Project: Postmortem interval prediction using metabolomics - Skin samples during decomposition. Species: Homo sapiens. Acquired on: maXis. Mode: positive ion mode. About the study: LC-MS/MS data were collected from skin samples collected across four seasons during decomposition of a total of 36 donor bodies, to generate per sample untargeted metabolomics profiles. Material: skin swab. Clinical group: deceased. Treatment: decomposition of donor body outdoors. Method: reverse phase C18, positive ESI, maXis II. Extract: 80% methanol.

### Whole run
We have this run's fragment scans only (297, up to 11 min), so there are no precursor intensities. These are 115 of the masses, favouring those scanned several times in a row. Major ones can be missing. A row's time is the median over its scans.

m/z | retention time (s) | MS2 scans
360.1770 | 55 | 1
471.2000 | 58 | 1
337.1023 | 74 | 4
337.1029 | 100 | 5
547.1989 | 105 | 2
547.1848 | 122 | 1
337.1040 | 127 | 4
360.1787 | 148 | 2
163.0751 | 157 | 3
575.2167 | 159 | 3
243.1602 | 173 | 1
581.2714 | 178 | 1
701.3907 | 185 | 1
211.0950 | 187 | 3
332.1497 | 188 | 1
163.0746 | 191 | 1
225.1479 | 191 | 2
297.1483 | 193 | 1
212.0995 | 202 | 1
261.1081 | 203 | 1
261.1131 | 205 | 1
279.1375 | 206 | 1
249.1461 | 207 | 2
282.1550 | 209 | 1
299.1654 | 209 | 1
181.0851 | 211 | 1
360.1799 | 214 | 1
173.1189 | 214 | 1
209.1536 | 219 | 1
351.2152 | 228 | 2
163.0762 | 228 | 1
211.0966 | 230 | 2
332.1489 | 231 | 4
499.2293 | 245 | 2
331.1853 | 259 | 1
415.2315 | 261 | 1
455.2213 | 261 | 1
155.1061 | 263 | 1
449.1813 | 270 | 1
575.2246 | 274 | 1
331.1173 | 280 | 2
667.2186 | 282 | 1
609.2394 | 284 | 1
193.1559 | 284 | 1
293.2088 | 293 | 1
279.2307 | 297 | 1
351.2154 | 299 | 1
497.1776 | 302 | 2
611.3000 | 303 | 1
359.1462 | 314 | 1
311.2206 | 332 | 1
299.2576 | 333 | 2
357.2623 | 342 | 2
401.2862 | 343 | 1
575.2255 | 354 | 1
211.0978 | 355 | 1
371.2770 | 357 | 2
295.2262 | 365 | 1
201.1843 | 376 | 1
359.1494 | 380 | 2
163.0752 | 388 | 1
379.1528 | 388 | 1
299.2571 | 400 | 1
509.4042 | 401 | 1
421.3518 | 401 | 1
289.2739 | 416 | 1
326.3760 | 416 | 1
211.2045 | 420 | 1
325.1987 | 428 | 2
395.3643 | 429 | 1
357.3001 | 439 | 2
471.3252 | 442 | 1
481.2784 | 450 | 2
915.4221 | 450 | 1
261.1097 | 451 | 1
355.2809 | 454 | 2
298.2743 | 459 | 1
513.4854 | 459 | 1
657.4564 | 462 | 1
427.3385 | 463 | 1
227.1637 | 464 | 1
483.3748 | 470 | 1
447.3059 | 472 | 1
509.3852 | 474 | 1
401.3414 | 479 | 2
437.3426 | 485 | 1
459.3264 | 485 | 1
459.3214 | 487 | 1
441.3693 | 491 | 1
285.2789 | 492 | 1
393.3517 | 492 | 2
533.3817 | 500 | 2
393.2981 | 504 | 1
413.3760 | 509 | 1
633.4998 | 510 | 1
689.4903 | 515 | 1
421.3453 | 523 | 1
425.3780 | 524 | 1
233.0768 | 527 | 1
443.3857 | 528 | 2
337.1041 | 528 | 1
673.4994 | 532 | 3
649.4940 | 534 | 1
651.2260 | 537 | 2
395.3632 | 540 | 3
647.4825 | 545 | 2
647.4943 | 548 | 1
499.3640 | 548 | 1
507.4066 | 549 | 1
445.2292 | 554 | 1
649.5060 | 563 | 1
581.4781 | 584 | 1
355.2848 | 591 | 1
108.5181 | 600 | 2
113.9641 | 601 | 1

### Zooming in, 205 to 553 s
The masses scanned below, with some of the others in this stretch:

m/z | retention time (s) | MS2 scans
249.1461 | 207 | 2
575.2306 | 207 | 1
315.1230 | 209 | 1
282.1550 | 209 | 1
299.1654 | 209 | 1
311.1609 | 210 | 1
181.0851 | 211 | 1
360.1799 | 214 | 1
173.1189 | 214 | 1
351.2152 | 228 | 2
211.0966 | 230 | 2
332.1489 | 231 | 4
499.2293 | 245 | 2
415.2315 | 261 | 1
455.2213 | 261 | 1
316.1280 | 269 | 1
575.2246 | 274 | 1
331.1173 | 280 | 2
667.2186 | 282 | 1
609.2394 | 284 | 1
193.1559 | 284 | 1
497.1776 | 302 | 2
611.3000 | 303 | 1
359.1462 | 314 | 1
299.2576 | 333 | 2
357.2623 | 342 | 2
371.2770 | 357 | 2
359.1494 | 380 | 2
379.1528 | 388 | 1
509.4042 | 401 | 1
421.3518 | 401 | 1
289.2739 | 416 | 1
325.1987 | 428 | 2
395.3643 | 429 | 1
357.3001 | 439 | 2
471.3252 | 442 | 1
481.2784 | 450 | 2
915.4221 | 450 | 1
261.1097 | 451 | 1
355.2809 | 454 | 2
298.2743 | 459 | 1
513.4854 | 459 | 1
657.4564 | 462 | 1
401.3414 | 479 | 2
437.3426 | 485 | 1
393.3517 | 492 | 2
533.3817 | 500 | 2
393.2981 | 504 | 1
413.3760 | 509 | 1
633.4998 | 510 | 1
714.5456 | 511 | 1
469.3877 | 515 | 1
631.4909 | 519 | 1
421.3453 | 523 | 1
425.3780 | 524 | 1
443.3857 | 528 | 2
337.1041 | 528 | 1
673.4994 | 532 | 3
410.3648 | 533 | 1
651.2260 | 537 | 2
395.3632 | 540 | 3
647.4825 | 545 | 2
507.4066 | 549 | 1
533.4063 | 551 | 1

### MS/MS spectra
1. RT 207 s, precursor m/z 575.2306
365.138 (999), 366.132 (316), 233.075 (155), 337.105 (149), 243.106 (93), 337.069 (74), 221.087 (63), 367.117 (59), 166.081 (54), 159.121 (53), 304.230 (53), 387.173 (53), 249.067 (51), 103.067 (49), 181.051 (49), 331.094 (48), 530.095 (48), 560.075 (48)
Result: Best ion formula, uncertain: C31H36NaO9+. This scan alone may not settle the call. Confidence 0.68.
Assigned peaks: 181.051: C9H9O4+; 243.106: C8H19O8+; 387.173: C29H23O+

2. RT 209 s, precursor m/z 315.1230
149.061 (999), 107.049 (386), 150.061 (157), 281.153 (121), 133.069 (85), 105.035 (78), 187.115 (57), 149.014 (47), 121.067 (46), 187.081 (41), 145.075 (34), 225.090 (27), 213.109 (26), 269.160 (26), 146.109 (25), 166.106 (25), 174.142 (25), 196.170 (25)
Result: [M+H]+ of C18H18O5, probably Diethylene glycol dibenzoate, O=C(OCCOCCOC(=O)c1ccccc1)c1ccccc1. Confidence 0.86.
Possible structures for C18H18O5 [M+H]+ (probability): 0.86 Diethylene glycol dibenzoate, O=C(OCCOCCOC(=O)c1ccccc1)c1ccccc1; 0.14 something else
Assigned peaks: 105.035: C7H5O+ benzoyl; 107.049: C7H7O+; 121.067: C8H9O+; 149.061: C9H9O2+

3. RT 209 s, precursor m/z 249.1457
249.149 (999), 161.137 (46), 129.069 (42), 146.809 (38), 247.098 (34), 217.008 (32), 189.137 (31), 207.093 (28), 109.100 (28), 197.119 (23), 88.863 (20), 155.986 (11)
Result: Best ion formula, uncertain: C15H21O3+. This scan alone may not settle the call.

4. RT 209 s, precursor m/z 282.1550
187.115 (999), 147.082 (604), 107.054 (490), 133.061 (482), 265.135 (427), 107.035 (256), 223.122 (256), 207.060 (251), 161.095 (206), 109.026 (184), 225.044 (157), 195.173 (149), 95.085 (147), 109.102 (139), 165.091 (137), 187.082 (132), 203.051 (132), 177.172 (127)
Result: Best ion formula, uncertain: C19H21O2+. What was isolated is the M+1 isotope of that ion.

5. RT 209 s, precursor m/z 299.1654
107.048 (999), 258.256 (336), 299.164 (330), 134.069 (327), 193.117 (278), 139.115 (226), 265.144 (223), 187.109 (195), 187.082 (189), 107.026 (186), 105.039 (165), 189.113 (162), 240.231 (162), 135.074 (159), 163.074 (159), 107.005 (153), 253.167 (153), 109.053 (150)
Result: Best ion formula, uncertain: C19H23O3+. This scan alone may not settle the call. Some main peaks are unassigned, so the spectrum may be mixed.

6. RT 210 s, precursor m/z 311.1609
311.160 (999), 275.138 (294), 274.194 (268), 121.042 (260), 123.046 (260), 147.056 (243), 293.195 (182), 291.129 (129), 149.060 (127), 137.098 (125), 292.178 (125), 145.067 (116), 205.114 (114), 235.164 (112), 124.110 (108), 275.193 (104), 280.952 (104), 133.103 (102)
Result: Best ion formula, uncertain: C15H23N2O5+. This spectrum alone may not be enough to confirm it.

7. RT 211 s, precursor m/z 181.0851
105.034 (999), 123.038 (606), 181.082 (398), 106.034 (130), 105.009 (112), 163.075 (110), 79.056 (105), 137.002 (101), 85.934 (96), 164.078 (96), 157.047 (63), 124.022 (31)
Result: C10H13O3+; most likely C10H12O3 as [M+H]+. No structure assigned. This scan alone may not settle the call. Confidence 0.77.
Possible structures for C10H12O3 [M+H]+ (probability): 0.16 2-hydroxypropyl benzoate, CC(O)COC(=O)c1ccccc1; 0.04 2-[(E)-2-(furan-2-yl)ethenyl]-4-methyl-1,3-dioxolane, CC1COC(C=Cc2ccco2)O1; 0.04 CCC1OC1c1ccc(=O)oc1C; 0.76 something else
Assigned peaks: 105.034: C7H5O+ loss of C3H8O2; 163.075: C10H11O2+ loss of H2O

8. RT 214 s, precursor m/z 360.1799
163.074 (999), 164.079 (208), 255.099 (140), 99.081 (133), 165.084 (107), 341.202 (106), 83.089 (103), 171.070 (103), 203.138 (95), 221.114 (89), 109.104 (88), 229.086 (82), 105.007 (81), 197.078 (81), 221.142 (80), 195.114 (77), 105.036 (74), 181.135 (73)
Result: Best ion formula, uncertain: C20H26NO5+. Confidence 0.88.
Assigned peaks: 99.081: C6H11O+; 163.074: C10H11O2+; 229.086: C14H13O3+

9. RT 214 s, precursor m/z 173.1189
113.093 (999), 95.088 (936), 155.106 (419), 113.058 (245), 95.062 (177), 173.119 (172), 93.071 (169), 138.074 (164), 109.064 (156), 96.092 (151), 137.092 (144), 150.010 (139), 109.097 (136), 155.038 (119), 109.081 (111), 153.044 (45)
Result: No confident formula. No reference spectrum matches.

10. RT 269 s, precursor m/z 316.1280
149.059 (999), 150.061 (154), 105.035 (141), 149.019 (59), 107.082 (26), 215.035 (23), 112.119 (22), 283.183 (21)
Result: Tentatively Diethylene glycol dibenzoate, O=C(OCCOCCOC(=O)c1ccccc1)c1ccccc1 (C18H18O5, [M+H]+). What was isolated is the M+1 isotope of that ion. Confidence 0.52.

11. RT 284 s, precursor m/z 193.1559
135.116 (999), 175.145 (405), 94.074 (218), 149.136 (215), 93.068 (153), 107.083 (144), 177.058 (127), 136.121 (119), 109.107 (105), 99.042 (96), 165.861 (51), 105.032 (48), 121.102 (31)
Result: The ion is C13H21O+. This scan alone may not settle the call.

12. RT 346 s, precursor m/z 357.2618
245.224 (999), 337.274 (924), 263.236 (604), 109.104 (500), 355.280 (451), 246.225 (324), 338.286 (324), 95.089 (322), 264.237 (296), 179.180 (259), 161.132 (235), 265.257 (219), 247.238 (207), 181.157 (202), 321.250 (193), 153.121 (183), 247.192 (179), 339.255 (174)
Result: Best ion formula, uncertain: C20H37O5+. Some main peaks are unassigned, so the spectrum may be mixed.

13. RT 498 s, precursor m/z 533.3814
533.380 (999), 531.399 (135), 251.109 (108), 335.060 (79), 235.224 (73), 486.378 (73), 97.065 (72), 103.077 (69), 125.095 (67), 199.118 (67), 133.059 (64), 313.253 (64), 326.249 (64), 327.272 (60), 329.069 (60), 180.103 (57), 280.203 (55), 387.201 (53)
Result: Best ion formula, uncertain: C30H54NaO6+. This ion alone may not settle the call.

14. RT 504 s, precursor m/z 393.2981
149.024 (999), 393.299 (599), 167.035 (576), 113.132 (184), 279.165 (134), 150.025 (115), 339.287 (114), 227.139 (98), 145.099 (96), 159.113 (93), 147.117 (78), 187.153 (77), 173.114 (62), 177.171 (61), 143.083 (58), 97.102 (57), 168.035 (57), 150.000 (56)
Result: Best ion formula, uncertain: C24H41O4+. Confidence 0.85.
Possible structures for C24H40O4 [M+H]+ (probability): 0.24 Hyodeoxycholic acid, CC(CCC(=O)O)C1CCC2C3CC(O)C4CC(O)CCC4(C)C3CCC12C; 0.04 ChenoDeoxyCholic acid, CC(CCC(=O)O)C1CCC2C3C(O)CC4CC(O)CCC4(C)C3CCC12C; 0.72 something else
Assigned peaks: 97.102: C7H13+; 113.132: C8H17+; 147.117: C11H15+; 149.024: C8H5O3+; 167.035: C8H7O4+; 339.287: C21H39O3+ loss of C3H2O; 393.299: C24H41O4+ (precursor)

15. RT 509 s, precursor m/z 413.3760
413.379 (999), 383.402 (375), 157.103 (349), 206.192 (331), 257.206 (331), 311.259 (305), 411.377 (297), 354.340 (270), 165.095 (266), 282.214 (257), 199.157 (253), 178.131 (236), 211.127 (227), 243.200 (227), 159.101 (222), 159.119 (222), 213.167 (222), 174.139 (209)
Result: The ion is C29H49O+. This scan alone may not settle the call. Some main peaks are unassigned, so the spectrum may be mixed.

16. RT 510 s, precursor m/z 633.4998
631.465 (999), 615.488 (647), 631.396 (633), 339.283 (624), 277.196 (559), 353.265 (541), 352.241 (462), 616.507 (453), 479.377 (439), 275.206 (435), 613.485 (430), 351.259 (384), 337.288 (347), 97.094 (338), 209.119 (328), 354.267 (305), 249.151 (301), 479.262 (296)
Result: Best ion formula, uncertain: C39H69O6+. This scan alone may not settle the call. Some main peaks are unassigned, so the spectrum may be mixed.

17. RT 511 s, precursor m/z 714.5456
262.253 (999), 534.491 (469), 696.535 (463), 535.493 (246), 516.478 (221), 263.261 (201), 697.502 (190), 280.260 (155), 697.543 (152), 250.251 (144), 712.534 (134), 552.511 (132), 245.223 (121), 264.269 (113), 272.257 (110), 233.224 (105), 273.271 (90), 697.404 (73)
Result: A weak lead: HexCer 34:2;O3, C40H75NO9, [M+H]+. Confidence 0.56.
Assigned peaks: 250.251: C17H32N+; 262.253: C18H32N+; 264.269: C18H34N+; 272.257: C16H34NO2+; 516.478: C34H62NO2+; 534.491: C34H64NO3+; 535.493: C38H63O+; 552.511: C38H66NO+; 696.535: C40H74NO8+ loss of H2O

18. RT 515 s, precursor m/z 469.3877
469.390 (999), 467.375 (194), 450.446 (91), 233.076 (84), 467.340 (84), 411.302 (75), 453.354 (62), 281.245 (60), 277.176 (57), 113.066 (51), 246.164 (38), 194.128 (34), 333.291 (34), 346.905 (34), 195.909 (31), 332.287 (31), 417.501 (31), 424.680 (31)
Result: Best ion formula, uncertain: C26H54NaO5+. This ion alone may not settle the call.

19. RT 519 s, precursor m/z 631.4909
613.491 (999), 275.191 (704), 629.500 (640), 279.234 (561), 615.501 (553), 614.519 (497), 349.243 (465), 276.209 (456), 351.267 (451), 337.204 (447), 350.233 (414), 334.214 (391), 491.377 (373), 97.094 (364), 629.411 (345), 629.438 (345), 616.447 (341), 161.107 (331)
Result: Best ion formula, uncertain: C37H68NaO6+. This ion alone may not settle the call. Some main peaks are unassigned, so the spectrum may be mixed.

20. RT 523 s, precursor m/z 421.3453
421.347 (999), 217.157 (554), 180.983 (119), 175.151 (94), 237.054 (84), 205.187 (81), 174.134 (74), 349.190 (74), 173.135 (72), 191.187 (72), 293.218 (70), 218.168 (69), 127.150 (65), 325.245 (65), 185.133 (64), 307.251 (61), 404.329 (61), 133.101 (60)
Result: Best ion formula, uncertain: C30H45O+.

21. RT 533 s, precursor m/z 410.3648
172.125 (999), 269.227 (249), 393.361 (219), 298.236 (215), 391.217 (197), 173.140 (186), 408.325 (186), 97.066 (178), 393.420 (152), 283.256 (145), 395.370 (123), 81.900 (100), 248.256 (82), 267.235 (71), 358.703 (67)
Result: Small ions: 97.066 C6H9O+. Ranked ion formulas (unconfirmed): C25H48NO3+, score 0.15. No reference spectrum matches.

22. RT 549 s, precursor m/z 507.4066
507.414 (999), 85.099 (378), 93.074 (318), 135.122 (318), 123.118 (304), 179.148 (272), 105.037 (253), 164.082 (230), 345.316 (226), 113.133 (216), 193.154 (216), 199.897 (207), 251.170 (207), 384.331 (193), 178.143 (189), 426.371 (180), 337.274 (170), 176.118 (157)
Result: Small ions: 123.118 C9H15+, 113.133 C8H17+, 85.099 C6H13+. No confident formula. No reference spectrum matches.

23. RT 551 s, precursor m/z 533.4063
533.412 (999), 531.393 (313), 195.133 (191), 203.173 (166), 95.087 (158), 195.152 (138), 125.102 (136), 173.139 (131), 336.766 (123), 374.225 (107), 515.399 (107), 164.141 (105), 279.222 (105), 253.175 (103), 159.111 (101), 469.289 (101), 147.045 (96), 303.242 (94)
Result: Losses from the precursor: H2O to 515.399. Small ions: 95.087 C7H11+. No confident formula. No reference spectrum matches.

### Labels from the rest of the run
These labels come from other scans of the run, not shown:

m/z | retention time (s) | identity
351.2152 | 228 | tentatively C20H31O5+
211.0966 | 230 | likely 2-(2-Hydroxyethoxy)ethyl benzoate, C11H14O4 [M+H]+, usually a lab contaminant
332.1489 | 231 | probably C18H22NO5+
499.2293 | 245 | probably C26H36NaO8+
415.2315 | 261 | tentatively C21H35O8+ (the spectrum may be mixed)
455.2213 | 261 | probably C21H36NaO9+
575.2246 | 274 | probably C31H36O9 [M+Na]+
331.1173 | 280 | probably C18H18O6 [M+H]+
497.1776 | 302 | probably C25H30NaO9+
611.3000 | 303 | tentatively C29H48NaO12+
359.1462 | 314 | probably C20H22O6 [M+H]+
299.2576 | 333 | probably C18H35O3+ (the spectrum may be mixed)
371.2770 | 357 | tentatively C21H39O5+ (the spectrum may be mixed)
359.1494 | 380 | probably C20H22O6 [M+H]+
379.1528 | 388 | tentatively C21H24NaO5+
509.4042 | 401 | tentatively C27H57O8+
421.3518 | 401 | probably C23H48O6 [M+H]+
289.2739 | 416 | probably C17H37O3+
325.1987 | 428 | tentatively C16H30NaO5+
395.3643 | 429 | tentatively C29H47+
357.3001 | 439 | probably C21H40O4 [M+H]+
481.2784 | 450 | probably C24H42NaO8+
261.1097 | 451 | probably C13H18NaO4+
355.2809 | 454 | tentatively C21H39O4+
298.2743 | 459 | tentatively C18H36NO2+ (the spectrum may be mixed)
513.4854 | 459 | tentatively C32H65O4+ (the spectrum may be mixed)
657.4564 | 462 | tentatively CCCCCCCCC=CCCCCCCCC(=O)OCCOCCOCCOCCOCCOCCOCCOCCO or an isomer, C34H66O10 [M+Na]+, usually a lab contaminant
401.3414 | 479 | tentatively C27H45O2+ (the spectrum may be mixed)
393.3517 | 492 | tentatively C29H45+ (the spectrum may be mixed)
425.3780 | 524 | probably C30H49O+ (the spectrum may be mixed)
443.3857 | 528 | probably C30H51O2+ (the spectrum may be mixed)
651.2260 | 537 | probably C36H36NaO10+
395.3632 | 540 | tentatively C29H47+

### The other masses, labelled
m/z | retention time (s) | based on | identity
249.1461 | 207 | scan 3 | tentatively C15H21O3+
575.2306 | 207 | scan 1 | tentatively C31H36NaO9+
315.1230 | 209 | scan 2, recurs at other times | likely Diethylene glycol dibenzoate, C18H18O5 [M+H]+, usually a lab contaminant (perhaps background, or a peak's tail)
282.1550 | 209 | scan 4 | perhaps an isotope peak of C19H21O2+
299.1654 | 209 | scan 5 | tentatively C19H23O3+ (the spectrum may be mixed)
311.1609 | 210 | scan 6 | tentatively C15H23N2O5+
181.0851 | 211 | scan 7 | probably C10H12O3 [M+H]+
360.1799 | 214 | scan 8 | tentatively C20H26NO5+
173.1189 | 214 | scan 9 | unassigned
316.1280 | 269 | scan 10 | perhaps an isotope peak of C18H19O5+
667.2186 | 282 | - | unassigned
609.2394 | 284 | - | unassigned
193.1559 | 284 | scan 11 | probably C13H21O+
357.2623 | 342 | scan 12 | tentatively C20H37O5+ (the spectrum may be mixed)
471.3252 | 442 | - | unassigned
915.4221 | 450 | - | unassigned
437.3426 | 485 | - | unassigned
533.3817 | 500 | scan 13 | tentatively C30H54NaO6+
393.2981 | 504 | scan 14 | tentatively C24H41O4+
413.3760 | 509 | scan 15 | probably C29H49O+ (the spectrum may be mixed)
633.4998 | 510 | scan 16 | tentatively C39H69O6+ (the spectrum may be mixed)
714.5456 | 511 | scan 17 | tentatively HexCer 34:2;O3, C40H75NO9 [M+H]+
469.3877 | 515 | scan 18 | tentatively C26H54NaO5+
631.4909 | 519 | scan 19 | tentatively C37H68NaO6+ (the spectrum may be mixed)
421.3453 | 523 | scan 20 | tentatively C30H45O+
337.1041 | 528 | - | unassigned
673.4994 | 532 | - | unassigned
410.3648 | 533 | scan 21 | unassigned
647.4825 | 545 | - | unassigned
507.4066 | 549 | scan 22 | unassigned
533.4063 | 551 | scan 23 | unassigned